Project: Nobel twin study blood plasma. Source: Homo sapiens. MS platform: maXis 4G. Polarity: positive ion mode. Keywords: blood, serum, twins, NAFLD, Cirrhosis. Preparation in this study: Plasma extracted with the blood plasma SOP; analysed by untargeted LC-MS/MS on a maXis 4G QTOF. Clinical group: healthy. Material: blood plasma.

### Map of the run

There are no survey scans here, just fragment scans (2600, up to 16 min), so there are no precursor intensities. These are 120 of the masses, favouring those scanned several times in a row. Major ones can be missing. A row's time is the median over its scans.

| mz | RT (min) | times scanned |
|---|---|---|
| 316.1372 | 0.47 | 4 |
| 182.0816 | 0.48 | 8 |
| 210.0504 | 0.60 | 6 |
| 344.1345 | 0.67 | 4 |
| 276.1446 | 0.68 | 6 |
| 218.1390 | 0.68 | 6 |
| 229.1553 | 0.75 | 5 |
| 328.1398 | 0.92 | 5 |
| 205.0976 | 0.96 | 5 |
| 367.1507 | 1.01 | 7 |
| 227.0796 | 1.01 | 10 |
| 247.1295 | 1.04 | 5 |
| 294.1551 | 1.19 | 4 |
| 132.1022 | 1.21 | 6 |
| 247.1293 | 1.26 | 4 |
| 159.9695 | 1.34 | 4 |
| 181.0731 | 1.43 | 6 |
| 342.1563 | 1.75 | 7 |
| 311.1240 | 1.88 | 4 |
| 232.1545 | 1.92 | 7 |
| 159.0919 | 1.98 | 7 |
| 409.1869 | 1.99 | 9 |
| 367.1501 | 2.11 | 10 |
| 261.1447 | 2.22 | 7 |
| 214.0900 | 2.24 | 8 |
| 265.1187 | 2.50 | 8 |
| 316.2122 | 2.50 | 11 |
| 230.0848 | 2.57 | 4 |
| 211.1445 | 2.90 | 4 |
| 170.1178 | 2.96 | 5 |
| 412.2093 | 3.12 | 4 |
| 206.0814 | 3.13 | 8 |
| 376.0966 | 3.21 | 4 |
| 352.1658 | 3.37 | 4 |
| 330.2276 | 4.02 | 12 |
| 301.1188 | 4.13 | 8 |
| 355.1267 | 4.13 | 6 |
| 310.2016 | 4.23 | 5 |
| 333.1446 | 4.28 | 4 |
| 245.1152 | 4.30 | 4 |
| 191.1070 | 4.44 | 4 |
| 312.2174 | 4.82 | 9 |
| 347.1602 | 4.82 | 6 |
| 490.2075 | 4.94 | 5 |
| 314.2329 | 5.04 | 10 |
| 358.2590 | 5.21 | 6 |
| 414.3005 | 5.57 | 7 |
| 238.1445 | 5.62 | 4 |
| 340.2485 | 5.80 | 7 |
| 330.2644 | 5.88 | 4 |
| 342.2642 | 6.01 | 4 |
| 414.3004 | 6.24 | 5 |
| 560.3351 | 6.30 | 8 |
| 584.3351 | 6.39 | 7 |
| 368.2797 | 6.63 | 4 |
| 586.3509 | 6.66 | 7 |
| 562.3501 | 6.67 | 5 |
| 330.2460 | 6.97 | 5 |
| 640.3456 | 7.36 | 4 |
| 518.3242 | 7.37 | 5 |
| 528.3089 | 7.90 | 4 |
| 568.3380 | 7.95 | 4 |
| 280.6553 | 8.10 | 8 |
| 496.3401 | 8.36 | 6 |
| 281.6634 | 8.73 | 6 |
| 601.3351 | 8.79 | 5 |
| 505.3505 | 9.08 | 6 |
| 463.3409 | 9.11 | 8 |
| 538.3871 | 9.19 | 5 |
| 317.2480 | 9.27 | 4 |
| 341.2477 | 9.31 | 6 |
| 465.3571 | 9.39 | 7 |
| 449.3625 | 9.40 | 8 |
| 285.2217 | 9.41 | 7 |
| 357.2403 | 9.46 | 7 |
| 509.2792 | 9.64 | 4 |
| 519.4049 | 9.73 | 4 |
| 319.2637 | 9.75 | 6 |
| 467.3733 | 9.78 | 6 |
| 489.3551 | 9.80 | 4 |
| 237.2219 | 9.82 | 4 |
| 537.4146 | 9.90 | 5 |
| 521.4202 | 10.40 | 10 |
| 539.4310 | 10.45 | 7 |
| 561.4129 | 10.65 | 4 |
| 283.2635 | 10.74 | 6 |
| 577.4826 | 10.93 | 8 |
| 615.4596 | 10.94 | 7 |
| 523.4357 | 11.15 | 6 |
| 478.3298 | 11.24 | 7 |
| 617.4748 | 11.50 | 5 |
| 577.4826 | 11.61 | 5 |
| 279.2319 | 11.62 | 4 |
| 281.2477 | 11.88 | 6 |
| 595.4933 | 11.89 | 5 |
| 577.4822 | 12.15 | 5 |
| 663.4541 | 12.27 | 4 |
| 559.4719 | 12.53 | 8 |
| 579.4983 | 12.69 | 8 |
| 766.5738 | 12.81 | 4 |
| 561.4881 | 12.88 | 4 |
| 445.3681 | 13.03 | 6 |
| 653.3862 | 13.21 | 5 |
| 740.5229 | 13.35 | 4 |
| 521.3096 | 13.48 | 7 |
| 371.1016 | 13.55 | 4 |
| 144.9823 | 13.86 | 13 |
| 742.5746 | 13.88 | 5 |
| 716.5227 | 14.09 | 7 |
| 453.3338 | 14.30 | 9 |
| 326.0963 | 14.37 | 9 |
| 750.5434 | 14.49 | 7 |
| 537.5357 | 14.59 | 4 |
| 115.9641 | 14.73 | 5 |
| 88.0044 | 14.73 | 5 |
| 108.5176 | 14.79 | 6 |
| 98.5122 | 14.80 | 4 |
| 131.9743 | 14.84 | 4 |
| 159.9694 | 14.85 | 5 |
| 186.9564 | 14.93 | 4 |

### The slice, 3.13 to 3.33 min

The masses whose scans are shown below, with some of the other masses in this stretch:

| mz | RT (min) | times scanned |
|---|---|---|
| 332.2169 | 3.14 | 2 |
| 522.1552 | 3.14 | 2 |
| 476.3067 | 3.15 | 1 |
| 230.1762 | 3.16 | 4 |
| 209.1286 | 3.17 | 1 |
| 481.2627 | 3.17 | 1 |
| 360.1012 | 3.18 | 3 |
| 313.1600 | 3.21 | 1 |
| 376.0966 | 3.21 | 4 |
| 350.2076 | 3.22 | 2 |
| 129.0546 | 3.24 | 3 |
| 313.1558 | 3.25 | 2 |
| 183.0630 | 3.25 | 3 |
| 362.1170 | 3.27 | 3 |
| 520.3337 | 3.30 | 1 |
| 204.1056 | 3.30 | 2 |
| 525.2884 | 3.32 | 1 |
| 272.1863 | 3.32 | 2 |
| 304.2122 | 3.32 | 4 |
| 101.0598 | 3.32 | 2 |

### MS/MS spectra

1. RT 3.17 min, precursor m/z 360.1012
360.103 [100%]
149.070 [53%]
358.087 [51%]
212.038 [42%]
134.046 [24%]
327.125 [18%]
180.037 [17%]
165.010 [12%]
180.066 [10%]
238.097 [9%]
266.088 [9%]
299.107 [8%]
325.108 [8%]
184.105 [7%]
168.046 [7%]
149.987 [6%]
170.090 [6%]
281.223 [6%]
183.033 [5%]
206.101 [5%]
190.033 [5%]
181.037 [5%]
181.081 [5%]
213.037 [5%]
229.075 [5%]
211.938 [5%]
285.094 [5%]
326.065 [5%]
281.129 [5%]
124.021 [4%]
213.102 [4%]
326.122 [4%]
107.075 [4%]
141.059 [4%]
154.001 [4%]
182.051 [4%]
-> Tentatively Omeprazole sulfide 5-carboxylic acid, COc1ccc2nc(SCc3ncc(C(=O)O)c(OC)c3C)[nH]c2c1 (C17H17N3O4S, [M+H]+).

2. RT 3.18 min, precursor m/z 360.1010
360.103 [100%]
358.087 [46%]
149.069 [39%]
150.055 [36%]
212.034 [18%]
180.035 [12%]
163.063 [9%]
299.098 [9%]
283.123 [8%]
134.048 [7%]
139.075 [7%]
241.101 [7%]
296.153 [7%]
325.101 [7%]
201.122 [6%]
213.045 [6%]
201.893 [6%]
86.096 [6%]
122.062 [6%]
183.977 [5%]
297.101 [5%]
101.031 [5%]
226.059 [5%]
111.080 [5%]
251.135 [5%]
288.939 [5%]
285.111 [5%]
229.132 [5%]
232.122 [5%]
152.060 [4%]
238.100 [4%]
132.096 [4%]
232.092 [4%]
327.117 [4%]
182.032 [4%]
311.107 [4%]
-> Best ion formula, uncertain: C17H18N3O4S+. A better scan would help confirm this.
Peaks:
- m/z 360.103 C17H18N3O4S+ precursor
- m/z 232.122 C13H16N2O2+•
- m/z 180.035 C8H8N2OS+•
- m/z 163.063 C9H9NO2+•
- m/z 150.055 C8H8NO2+
- m/z 139.075 C8H11O2+
- m/z 134.048 C7H6N2O+•
- m/z 111.080 C7H11O+
- m/z 86.096 C5H12N+

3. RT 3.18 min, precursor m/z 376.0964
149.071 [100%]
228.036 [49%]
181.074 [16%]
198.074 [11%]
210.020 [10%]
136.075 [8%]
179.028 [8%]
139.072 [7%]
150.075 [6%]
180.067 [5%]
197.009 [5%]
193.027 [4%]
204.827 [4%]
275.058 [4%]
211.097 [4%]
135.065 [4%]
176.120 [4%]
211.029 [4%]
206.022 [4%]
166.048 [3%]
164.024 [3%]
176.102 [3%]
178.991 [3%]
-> Level 3: C17H17N3O5S | [M+H]+ | COc1ccc2[nH]c(S(=O)Cc3ncc(C(=O)O)c(OC)c3C)nc2c1 or isomer.
Peaks:
- m/z 228.036 C12H8N2OS+•
- m/z 181.074 C9H11NO3+•
- m/z 179.028 C8H7N2OS+
- m/z 149.071 C8H9N2O+

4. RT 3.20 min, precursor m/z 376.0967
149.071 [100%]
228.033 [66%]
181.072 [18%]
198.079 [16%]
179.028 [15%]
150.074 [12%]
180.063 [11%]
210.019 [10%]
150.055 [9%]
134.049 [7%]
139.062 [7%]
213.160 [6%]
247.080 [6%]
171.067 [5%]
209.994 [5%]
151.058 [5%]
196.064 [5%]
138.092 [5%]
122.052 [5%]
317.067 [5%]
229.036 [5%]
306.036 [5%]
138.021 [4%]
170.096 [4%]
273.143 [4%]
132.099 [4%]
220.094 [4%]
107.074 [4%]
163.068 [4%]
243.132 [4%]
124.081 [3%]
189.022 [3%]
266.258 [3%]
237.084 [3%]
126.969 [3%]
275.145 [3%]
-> C17H17N3O5S, [M+H]+: n1cc(C(=O)O)c(OC)c(C)c1CS(=O)c1nc2cc(OC)ccc2[nH]1 or an isomer (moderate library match).
Peaks:
- m/z 228.033 C9H10NO4S+
- m/z 198.079 C12H10N2O+•
- m/z 179.028 C8H7N2OS+
- m/z 150.055 C8H8NO2+
- m/z 149.071 C8H9N2O+

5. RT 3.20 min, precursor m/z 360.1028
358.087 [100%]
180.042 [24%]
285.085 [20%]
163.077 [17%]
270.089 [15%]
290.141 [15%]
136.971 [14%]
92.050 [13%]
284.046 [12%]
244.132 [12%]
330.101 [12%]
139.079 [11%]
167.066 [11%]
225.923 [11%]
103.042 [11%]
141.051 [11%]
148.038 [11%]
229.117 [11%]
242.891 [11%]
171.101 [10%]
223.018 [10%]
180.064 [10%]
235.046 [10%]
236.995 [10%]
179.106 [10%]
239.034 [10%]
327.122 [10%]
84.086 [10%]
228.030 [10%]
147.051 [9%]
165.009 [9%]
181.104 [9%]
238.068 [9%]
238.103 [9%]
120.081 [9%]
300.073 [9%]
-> Best ion formula, uncertain: C17H18N3O4S+. A better scan would help confirm this.

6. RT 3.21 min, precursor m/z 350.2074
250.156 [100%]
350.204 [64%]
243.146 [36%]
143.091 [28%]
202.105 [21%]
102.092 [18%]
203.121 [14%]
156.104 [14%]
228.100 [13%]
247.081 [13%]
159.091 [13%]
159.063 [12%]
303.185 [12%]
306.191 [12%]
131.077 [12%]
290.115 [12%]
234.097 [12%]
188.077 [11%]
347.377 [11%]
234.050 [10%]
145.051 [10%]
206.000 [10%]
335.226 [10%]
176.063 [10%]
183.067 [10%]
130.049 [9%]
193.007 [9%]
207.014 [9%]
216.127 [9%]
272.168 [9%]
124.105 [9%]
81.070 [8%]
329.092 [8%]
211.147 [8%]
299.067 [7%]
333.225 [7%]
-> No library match. Formula: undetermined. Small ions: 145.051 C7H5N4+, 102.092 C5H12NO+, 81.070 C6H9+.

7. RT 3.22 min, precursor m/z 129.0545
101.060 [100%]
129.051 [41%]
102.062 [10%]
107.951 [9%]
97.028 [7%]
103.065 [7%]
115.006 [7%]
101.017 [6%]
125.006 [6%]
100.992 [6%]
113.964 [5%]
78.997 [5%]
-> Likely formula C6H8O3 ([M+H]+, ion C6H9O3+).
Structure candidates for C6H8O3 [M+H]+, most likely first:
- 30% Furaneol, CC1=C(O)C(=O)C(C)O1
- 5% 5-methylperoxypenta-2,4-dienal, COOC=CC=CC=O
- 5% [(E)-4-oxopent-2-en-3-yl] formate, CC=C(OC=O)C(C)=O
- 3% 3-methoxy-4-oxopent-2-enal, COC(=CC=O)C(C)=O
- 57% not listed
Peaks:
- m/z 101.060 C5H9O2+
- m/z 97.028 C5H5O2+

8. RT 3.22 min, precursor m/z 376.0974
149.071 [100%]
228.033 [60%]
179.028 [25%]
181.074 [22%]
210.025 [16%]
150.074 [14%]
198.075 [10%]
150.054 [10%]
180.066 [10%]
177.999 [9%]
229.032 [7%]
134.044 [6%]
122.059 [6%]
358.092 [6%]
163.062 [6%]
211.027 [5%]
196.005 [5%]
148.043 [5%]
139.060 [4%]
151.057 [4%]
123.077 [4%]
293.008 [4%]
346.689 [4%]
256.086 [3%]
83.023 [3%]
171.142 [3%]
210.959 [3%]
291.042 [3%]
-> [M+H]+ of C17H17N3O5S; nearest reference COc1ccc2[nH]c(S(=O)Cc3ncc(C(=O)O)c(OC)c3C)nc2c1, or a close isomer.
Peaks:
- m/z 229.032 C13H9O2S+
- m/z 228.033 C9H10NO4S+
- m/z 198.075 C9H12NO4+
- m/z 181.074 C9H11NO3+•
- m/z 180.066 C9H10NO3+
- m/z 179.028 C8H7N2OS+
- m/z 149.071 C8H9N2O+

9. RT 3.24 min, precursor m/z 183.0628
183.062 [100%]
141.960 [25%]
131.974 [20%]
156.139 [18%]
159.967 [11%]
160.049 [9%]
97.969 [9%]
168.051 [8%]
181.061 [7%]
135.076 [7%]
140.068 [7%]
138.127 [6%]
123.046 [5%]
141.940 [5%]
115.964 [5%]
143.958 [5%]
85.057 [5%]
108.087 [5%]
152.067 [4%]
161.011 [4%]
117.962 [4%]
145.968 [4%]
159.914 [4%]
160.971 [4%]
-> Reads as inorganic or metal-containing ion. A better scan would help confirm this.

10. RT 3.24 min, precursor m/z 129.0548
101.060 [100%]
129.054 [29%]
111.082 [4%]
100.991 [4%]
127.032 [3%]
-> Composition C6H9O3+; not identified further. A better scan would help confirm this.
Peaks:
- m/z 129.054 C6H9O3+ precursor
- m/z 101.060 C5H9O2+

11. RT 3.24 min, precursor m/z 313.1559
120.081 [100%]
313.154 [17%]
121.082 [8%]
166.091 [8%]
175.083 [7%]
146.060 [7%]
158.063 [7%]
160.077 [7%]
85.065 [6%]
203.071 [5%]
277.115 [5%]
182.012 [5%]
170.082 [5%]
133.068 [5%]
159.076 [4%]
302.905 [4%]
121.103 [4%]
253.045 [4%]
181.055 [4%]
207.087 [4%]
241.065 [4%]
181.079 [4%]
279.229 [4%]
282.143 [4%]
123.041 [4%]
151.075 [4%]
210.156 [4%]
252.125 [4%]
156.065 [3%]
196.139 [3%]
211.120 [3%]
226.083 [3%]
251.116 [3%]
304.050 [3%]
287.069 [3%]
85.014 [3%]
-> [M+H]+ of C18H20N2O3; a weak lead is Phe-Phe, NC(Cc1ccccc1)C(=O)NC(Cc1ccccc1)C(=O)O or something close to it. Class: Carboxylic acids and derivatives.
Peaks:
- m/z 313.154 C18H21N2O3+ precursor
- m/z 203.071 C12H11O3+
- m/z 170.082 C8H12NO3+
- m/z 160.077 C10H10NO+
- m/z 159.076 C6H11N2O3+
- m/z 146.060 C9H8NO+
- m/z 120.081 C8H10N+
- m/z 85.065 C5H9O+

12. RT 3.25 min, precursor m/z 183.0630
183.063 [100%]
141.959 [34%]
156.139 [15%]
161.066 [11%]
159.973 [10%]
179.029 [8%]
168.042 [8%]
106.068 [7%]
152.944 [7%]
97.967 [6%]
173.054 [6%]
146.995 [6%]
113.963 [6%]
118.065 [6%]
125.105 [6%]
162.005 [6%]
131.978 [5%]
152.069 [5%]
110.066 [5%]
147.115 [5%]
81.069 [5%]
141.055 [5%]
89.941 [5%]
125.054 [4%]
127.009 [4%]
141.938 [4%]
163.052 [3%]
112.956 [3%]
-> Reads as inorganic or metal-containing ion. A better scan would help confirm this.

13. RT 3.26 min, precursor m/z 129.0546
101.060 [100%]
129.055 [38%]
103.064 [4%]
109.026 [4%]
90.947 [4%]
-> Likely formula C6H8O3 ([M+H]+, ion C6H9O3+).
Structure candidates for C6H8O3 [M+H]+, most likely first:
- 34% Furaneol, CC1=C(O)C(=O)C(C)O1
- 66% not listed
Peaks:
- m/z 129.055 C6H9O3+ precursor
- m/z 101.060 C5H9O2+

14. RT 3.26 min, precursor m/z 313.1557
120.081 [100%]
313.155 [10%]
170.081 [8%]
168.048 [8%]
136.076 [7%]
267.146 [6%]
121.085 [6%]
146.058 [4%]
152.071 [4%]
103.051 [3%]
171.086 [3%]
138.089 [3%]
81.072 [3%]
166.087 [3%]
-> [M+H]+ of C18H20N2O3; a weak lead is Phe-Phe, NC(Cc1ccccc1)C(=O)NC(Cc1ccccc1)C(=O)O or something close to it. Class: Carboxylic acids and derivatives.
Peaks:
- m/z 313.155 C18H21N2O3+ precursor
- m/z 170.081 C8H12NO3+
- m/z 136.076 C8H10NO+
- m/z 120.081 C8H10N+

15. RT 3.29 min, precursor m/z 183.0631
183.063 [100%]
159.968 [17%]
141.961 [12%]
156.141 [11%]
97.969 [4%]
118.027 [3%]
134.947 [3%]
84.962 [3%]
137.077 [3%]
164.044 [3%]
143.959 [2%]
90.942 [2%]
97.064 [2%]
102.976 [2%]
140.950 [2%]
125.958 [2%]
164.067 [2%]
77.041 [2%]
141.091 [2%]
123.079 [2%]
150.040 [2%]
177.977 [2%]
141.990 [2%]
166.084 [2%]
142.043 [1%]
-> Reads as inorganic or metal-containing ion. A better scan would help confirm this.

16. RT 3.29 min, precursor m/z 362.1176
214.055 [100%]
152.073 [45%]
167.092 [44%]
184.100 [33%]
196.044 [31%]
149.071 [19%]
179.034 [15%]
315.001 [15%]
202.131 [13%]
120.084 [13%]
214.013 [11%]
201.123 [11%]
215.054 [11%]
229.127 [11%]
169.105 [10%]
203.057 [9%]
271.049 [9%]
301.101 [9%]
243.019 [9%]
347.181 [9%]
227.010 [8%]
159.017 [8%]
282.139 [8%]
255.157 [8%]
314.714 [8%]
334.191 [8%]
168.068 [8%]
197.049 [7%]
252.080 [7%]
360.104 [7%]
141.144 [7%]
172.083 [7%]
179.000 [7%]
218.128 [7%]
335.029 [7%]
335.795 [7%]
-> Composition C17H20N3O4S+; not identified further.

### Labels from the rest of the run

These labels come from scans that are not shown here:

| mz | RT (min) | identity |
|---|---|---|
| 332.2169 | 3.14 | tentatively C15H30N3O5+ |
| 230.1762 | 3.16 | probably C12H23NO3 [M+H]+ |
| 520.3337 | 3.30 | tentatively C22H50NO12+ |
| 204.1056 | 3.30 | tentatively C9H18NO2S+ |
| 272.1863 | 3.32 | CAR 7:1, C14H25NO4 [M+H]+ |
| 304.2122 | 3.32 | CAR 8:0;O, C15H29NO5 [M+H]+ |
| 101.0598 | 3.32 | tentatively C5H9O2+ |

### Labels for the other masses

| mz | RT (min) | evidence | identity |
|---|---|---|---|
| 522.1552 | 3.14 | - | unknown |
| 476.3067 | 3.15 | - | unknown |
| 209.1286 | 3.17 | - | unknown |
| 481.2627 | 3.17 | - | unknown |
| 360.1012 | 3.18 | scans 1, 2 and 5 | tentatively Omeprazole sulfide 5-carboxylic acid, C17H17N3O4S [M+H]+ |
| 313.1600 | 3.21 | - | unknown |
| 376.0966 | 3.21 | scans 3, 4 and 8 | tentatively COc1ccc2[nH]c(S(=O)Cc3ncc(C(=O)O)c(OC)c3C)nc2c1 or an isomer, C17H17N3O5S [M+H]+ |
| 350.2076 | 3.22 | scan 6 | unknown |
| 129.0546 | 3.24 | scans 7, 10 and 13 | probably C6H8O3 [M+H]+ |
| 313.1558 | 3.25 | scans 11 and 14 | tentatively Phe-Phe or an isomer, C18H20N2O3 [M+H]+ |
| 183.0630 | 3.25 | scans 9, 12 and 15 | probably an inorganic or metal-containing ion |
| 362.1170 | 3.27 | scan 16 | probably C17H20N3O4S+ |
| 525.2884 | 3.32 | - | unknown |